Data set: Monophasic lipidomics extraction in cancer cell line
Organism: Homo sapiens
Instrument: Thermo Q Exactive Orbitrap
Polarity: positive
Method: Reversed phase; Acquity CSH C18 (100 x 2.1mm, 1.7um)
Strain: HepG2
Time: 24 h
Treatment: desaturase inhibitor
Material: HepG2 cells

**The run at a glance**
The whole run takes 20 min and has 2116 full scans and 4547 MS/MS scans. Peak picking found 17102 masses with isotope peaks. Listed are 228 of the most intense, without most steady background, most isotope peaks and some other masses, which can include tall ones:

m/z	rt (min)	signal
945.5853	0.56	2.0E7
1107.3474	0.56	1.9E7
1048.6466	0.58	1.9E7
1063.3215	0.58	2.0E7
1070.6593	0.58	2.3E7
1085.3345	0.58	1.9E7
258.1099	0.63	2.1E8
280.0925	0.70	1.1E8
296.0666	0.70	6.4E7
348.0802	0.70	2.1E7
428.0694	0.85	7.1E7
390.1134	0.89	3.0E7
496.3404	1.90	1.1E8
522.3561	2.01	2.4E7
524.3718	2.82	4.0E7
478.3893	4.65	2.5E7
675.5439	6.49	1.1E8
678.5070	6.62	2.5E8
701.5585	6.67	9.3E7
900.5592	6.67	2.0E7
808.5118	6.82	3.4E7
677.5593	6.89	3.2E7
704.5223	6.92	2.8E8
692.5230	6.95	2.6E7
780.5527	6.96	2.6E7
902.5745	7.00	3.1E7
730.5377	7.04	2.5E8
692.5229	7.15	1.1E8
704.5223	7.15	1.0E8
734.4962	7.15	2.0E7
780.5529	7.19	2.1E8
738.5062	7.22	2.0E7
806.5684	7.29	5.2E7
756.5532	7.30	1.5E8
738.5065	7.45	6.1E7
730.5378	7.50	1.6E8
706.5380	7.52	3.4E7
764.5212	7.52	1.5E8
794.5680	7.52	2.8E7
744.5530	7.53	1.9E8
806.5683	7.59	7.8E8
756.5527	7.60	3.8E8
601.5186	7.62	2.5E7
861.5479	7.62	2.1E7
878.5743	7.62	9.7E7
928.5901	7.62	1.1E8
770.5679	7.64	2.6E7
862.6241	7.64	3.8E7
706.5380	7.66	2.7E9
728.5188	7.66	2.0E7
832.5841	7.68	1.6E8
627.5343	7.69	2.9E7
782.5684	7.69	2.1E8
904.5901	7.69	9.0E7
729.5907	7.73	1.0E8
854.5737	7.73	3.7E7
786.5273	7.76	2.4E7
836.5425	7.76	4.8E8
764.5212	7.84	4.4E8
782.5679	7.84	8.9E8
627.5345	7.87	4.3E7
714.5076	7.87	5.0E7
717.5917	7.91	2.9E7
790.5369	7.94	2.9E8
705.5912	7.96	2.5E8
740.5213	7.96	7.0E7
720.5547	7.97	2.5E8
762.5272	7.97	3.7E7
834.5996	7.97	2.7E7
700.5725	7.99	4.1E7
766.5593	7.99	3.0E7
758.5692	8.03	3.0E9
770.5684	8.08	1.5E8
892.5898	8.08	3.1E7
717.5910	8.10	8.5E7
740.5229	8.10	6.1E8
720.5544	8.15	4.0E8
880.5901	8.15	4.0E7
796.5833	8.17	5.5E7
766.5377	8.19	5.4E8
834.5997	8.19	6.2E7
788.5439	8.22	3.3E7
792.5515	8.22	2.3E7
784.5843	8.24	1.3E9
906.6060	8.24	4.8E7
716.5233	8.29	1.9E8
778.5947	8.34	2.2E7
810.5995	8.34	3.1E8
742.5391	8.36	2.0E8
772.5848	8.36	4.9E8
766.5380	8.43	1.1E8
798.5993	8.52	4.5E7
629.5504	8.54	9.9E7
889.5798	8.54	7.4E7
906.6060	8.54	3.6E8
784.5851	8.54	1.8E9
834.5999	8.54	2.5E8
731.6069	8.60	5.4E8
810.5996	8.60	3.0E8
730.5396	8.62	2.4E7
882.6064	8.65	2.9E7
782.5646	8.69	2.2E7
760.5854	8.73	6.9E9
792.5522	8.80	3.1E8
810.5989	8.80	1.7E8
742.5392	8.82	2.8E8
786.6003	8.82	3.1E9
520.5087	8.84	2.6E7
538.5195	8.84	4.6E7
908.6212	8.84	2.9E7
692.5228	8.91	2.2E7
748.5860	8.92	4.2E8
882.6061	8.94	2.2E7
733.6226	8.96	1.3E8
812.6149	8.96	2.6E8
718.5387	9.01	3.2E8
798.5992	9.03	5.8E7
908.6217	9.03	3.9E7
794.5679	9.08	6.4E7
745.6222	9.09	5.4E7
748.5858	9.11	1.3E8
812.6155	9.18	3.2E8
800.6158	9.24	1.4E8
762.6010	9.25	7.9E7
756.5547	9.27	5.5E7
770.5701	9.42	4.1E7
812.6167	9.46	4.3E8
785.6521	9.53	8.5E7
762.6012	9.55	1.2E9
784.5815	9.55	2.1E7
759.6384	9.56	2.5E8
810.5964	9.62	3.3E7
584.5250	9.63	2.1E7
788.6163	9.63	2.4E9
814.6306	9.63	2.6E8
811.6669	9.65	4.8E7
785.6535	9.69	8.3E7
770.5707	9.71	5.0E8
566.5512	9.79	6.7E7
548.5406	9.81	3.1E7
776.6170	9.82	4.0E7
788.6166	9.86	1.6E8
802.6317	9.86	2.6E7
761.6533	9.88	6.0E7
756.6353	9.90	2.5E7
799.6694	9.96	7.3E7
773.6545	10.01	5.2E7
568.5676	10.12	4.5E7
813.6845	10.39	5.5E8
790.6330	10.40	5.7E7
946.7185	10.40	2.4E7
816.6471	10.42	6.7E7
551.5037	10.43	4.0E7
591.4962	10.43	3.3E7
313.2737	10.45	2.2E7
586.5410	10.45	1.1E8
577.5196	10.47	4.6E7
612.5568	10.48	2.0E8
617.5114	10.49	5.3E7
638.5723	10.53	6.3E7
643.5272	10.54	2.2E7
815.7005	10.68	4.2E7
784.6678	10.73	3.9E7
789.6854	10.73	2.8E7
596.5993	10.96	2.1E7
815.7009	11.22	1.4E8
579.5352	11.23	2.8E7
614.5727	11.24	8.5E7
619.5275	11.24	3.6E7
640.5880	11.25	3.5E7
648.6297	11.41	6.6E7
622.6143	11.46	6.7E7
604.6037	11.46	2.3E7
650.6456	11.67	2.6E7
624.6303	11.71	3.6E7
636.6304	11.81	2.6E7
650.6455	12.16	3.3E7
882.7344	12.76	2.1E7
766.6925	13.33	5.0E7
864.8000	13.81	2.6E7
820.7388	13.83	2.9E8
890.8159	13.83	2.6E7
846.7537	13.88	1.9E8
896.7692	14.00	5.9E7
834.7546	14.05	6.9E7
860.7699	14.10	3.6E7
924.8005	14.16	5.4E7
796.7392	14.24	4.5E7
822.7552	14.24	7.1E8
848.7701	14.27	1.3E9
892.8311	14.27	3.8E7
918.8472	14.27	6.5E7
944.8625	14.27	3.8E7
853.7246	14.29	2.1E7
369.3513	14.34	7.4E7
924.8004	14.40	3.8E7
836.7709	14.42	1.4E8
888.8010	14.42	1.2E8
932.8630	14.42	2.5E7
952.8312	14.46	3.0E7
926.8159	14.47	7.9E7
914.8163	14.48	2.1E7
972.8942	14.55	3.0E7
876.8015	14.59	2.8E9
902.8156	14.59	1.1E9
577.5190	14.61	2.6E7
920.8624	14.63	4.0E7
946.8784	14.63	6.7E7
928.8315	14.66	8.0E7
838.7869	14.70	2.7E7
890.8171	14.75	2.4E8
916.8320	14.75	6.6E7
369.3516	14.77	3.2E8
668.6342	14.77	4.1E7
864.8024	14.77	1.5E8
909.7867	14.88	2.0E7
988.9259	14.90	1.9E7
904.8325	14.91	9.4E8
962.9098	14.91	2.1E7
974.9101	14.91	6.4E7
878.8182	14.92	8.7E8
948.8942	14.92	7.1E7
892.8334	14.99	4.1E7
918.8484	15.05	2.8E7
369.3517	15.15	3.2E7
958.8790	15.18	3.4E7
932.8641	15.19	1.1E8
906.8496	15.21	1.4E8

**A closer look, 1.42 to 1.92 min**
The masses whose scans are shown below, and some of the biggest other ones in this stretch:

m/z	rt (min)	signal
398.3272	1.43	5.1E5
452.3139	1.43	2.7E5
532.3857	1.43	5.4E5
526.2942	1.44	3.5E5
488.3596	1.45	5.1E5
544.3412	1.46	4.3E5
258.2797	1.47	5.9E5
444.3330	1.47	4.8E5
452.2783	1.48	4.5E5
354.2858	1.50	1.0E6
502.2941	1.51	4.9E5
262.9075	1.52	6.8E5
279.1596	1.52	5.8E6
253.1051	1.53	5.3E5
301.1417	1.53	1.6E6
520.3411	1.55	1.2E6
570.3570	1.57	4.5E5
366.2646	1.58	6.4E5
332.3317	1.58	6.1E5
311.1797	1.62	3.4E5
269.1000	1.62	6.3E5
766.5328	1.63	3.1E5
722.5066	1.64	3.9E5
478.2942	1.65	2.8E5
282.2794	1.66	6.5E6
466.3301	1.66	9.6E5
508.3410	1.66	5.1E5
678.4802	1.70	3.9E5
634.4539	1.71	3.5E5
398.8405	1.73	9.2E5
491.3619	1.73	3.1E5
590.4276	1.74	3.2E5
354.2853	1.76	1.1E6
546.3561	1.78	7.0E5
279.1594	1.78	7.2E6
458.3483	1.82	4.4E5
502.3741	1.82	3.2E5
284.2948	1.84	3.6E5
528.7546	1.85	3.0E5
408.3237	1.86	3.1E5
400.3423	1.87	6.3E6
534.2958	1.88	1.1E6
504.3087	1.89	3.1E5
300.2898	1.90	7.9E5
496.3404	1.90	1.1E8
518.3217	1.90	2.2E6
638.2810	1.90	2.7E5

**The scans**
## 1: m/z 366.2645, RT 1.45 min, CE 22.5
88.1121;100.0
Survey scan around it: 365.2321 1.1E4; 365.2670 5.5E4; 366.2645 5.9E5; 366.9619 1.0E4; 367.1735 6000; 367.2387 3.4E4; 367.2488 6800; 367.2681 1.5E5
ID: Best ion formula, uncertain: C21H36NO4+.
Peaks:
  88.1121: C5H14N+
Possible structures for C21H32O4 [M+NH4]+ (probability):
  14% CC(=O)C1(O)CCC2C3CCC4CC(O)CCC4(C)C3C(=O)CC21C
  86% other

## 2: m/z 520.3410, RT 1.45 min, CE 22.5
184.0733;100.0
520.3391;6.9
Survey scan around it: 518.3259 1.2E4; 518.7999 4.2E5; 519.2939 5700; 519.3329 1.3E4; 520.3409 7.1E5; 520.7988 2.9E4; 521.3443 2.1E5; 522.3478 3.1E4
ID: Likely the lipid LPC 18:2 (C26H50NO7P, [M+H]+).
Peaks:
  520.3391: C26H51NO7P+ precursor
  184.0733: C5H15NO4P+

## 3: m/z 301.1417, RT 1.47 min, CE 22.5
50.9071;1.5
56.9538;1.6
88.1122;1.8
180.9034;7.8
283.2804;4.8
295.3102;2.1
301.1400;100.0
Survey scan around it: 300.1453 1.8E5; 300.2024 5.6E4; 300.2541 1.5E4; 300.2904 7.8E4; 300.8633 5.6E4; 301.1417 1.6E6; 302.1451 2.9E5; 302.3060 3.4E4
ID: Best ion formula, uncertain: C16H22NaO4+. Another ion of the same compound would help confirm this.

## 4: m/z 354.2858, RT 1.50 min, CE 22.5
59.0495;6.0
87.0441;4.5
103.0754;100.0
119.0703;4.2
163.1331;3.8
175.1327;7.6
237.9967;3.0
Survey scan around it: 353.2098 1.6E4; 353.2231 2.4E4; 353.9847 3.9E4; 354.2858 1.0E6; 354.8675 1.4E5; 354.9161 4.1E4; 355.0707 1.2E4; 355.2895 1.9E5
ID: Ion C17H40NO6+, likely [M+NH4]+ of C17H36O6; structure open. Class: Organooxygen compounds.
Peaks:
  175.1327: C9H19O3+
  119.0703: C5H11O3+
  103.0754: C5H11O2+
  87.0441: C4H7O2+
  59.0495: C3H7O+
Possible structures for C17H36O6 [M+NH4]+ (probability):
  28% CCCCOCCOCCOCOCCOCCOCCCC
  72% other

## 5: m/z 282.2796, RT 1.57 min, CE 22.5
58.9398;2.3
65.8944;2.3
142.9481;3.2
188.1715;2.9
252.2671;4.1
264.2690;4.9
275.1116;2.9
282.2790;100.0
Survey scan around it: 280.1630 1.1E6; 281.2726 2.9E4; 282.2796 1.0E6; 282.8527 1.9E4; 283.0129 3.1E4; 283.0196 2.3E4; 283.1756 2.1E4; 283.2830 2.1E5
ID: The ion is C18H36NO+.

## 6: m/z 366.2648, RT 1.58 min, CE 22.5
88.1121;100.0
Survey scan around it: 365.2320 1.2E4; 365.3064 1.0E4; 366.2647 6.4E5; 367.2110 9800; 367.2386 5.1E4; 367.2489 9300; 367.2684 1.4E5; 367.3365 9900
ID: Best ion formula, uncertain: C21H36NO4+.
Peaks:
  88.1121: C5H14N+
Possible structures for C21H32O4 [M+NH4]+ (probability):
  11% CC(=O)C1(O)CCC2C3CCC4CC(O)CCC4(C)C3C(=O)CC21C
  89% other

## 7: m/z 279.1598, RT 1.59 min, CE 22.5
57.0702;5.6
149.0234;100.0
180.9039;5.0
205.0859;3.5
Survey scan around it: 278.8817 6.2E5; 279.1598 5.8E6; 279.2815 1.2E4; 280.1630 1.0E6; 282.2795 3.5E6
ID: Ion C16H23O4+, likely [M+H]+ of C16H22O4; structure open. Class: Benzene and substituted derivatives.
Peaks:
  149.0234: C8H5O3+
  57.0702: C4H9+
Possible structures for C16H22O4 [M+H]+ (probability):
  38% Dibutyl phthalate, CCCCOC(=O)c1ccccc1C(=O)OCCCC
  8% Butyl isobutyl phthalate, CCCCOC(=O)c1ccccc1C(=O)OCC(C)C
  6% Octyl hydrogen phthalate, CCCCCCCCOC(=O)c1ccccc1C(=O)O
  4% Diisobutyl phthalate, CC(C)COC(=O)c1ccccc1C(=O)OCC(C)C
  44% other

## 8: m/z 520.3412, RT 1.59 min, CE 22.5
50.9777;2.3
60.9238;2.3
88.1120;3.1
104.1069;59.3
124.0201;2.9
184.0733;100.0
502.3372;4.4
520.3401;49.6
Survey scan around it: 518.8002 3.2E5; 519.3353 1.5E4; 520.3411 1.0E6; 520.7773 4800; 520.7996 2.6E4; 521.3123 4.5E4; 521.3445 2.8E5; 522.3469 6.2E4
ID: lysophosphatidylcholine; LPC 18:2; C26H50NO7P; [M+H]+.
Peaks:
  520.3401: C26H51NO7P+ precursor
  184.0733: C5H15NO4P+
  104.1069: C5H14NO+

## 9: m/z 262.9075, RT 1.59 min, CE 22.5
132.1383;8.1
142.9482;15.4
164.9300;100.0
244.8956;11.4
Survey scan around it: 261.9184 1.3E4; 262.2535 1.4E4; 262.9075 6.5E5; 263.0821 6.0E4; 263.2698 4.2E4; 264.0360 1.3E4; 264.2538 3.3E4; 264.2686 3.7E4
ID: Likely inorganic or metal-containing ion.

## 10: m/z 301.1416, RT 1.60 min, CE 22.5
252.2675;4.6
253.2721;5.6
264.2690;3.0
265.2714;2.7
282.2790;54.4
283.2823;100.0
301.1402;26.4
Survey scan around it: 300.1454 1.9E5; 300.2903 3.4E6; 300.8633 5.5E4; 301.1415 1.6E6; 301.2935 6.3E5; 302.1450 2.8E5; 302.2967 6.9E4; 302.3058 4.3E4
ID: The ion is C16H22NaO4+. Another ion of the same compound would help confirm this. Much of the strong signal is not assigned to this ion.

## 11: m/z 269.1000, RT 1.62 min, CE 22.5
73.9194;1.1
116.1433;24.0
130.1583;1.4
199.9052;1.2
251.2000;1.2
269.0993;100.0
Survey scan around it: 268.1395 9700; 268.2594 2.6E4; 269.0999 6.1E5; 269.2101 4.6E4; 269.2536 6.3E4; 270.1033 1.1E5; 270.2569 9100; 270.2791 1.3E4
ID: Unknown.

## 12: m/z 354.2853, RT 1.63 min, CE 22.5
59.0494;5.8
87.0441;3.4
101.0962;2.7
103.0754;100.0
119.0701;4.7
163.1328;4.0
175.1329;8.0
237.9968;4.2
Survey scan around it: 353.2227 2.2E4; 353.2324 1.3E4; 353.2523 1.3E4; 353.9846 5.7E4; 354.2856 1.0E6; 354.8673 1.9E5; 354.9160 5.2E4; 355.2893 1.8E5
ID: Ion C17H40NO6+, likely [M+NH4]+ of C17H36O6; structure open. Class: Organooxygen compounds.
Peaks:
  175.1329: C9H19O3+
  119.0701: C5H11O3+
  103.0754: C5H11O2+
  59.0494: C3H7O+
Possible structures for C17H36O6 [M+NH4]+ (probability):
  28% CCCCOCCOCCOCOCCOCCOCCCC
  72% other

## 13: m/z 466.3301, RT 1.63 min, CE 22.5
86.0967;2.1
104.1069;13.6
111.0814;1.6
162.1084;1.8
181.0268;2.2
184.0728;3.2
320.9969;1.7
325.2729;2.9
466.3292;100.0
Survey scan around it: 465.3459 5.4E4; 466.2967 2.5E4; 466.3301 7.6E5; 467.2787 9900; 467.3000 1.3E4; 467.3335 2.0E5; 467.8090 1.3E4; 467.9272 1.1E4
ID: Tentatively the lipid LPC O-15:1 (C23H48NO6P, [M+H]+).
Peaks:
  466.3292: C23H49NO6P+ precursor
  325.2729: C20H37O3+
  184.0728: C5H15NO4P+
  181.0268: C5H10O5P+
  111.0814: C7H11O+
  104.1069: C5H14NO+
  86.0967: C5H12N+

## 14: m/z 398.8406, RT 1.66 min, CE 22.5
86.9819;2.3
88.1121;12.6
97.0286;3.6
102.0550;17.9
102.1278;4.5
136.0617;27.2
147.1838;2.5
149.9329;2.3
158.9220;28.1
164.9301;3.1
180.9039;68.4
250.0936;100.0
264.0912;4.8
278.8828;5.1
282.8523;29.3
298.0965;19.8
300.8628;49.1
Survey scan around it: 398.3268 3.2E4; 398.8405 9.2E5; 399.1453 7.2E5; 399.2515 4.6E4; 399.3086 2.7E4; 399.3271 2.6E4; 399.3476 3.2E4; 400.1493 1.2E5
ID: Losses from the precursor: H3PO4 to 300.8628. By mass alone: 102.0550 C4H8NO2+, 88.1121 C5H14N+. The spectrum may be mixed.

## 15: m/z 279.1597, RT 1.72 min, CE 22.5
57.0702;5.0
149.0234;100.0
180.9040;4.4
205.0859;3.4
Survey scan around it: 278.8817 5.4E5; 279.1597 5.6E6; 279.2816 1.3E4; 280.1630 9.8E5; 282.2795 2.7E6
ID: Ion C16H23O4+, likely [M+H]+ of C16H22O4; structure open. Class: Benzene and substituted derivatives.
Peaks:
  149.0234: C8H5O3+
  57.0702: C4H9+
Possible structures for C16H22O4 [M+H]+ (probability):
  38% Dibutyl phthalate, CCCCOC(=O)c1ccccc1C(=O)OCCCC
  11% Butyl isobutyl phthalate, CCCCOC(=O)c1ccccc1C(=O)OCC(C)C
  7% Octyl hydrogen phthalate, CCCCCCCCOC(=O)c1ccccc1C(=O)O
  4% Diisobutyl phthalate, CC(C)COC(=O)c1ccccc1C(=O)OCC(C)C
  40% other

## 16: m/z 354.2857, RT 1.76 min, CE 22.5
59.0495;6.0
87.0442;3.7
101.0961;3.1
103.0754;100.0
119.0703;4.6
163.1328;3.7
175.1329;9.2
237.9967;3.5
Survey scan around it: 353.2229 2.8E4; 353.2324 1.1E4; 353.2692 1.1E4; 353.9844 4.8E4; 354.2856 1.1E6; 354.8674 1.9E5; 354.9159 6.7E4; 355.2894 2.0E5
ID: Ion C17H40NO6+, likely [M+NH4]+ of C17H36O6; structure open. Class: Organooxygen compounds.
Peaks:
  175.1329: C9H19O3+
  119.0703: C5H11O3+
  103.0754: C5H11O2+
  59.0495: C3H7O+
Possible structures for C17H36O6 [M+NH4]+ (probability):
  28% CCCCOCCOCCOCOCCOCCOCCCC
  72% other

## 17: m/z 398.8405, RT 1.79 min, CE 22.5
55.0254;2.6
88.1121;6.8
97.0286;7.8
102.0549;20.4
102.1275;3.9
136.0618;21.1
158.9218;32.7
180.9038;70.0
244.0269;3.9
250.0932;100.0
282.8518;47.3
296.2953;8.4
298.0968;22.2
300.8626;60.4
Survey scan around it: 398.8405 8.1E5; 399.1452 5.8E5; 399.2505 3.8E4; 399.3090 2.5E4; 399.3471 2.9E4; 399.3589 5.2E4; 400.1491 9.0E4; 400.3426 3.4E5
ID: Losses from the precursor: H3PO4 to 300.8626. By mass alone: 102.0549 C4H8NO2+, 97.0286 C5H5O2+, 88.1121 C5H14N+. The spectrum may be mixed.

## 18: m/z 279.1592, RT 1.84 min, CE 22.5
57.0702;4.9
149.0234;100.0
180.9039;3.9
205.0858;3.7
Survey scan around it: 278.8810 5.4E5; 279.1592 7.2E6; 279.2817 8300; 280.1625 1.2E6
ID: Tentatively Dibutyl phthalate, CCCCOC(=O)c1ccccc1C(=O)OCCCC or a related isomer (C16H22O4, [M+H]+). Class: Benzene and substituted derivatives.
Peaks:
  149.0234: C8H5O3+
  57.0702: C4H9+
Possible structures for C16H22O4 [M+H]+ (probability):
  37% Dibutyl phthalate, CCCCOC(=O)c1ccccc1C(=O)OCCCC
  9% Butyl isobutyl phthalate, CCCCOC(=O)c1ccccc1C(=O)OCC(C)C
  5% Octyl hydrogen phthalate, CCCCCCCCOC(=O)c1ccccc1C(=O)O
  49% other

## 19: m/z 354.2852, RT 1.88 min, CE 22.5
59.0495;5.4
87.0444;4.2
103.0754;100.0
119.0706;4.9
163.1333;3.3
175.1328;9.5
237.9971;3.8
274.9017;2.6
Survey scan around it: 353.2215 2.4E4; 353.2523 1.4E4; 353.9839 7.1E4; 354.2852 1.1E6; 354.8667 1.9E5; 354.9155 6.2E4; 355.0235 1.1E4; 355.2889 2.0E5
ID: Ion C17H40NO6+, likely [M+NH4]+ of C17H36O6; structure open. Class: Organooxygen compounds.
Peaks:
  175.1328: C9H19O3+
  119.0706: C5H11O3+
  103.0754: C5H11O2+
  87.0444: C4H7O2+
  59.0495: C3H7O+
Possible structures for C17H36O6 [M+NH4]+ (probability):
  28% CCCCOCCOCCOCOCCOCCOCCCC
  72% other

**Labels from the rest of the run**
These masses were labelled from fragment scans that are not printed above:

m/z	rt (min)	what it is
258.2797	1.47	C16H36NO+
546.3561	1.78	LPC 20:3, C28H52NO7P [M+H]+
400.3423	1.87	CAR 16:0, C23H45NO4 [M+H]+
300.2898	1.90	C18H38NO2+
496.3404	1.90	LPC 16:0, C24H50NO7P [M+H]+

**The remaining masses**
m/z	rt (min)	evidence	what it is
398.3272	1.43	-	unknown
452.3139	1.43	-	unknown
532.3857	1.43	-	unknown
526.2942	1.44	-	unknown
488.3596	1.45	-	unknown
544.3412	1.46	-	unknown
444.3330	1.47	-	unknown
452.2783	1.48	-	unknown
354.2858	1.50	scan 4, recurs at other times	probably C17H36O6 [M+NH4]+ (perhaps background, or a peak's tail)
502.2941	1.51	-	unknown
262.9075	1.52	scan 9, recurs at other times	probably an inorganic or metal-containing ion (perhaps background, or a peak's tail)
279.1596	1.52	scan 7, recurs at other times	probably C16H22O4 [M+H]+ (perhaps background, or a peak's tail)
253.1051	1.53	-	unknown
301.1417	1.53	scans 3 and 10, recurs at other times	tentatively C16H22NaO4+ (perhaps background, or a peak's tail)
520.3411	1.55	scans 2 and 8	likely LPC 18:2, C26H50NO7P [M+H]+
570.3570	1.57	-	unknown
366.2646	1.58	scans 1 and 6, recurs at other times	tentatively C21H36NO4+ (perhaps background, or a peak's tail)
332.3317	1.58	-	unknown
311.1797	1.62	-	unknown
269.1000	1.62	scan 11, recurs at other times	unknown (perhaps background, or a peak's tail)
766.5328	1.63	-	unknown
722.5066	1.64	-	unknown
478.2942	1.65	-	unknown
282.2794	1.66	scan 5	probably C18H36NO+
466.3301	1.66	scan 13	tentatively LPC O-15:1, C23H48NO6P [M+H]+
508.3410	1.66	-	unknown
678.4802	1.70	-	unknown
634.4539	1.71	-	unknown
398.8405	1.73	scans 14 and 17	unknown
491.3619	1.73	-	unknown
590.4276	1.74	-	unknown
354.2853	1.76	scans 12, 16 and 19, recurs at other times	probably C17H36O6 [M+NH4]+ (perhaps background, or a peak's tail)
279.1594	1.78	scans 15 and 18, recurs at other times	tentatively Dibutyl phthalate or an isomer, C16H22O4 [M+H]+, usually a lab contaminant (perhaps background, or a peak's tail)
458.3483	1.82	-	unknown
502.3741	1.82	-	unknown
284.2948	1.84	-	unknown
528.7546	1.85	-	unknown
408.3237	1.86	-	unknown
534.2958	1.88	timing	probably [M+K]+ of the molecule that gives 496.3404 (LPC 16:0)
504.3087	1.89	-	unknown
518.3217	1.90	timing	probably [M+Na]+ of the molecule that gives 496.3404 (LPC 16:0)
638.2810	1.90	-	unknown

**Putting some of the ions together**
- At 1.90 min, 3 masses probably come from one molecule, LPC 16:0 (C24H50NO7P): 496.3404 [M+H]+, 518.3217 [M+Na]+ and 534.2958 [M+K]+.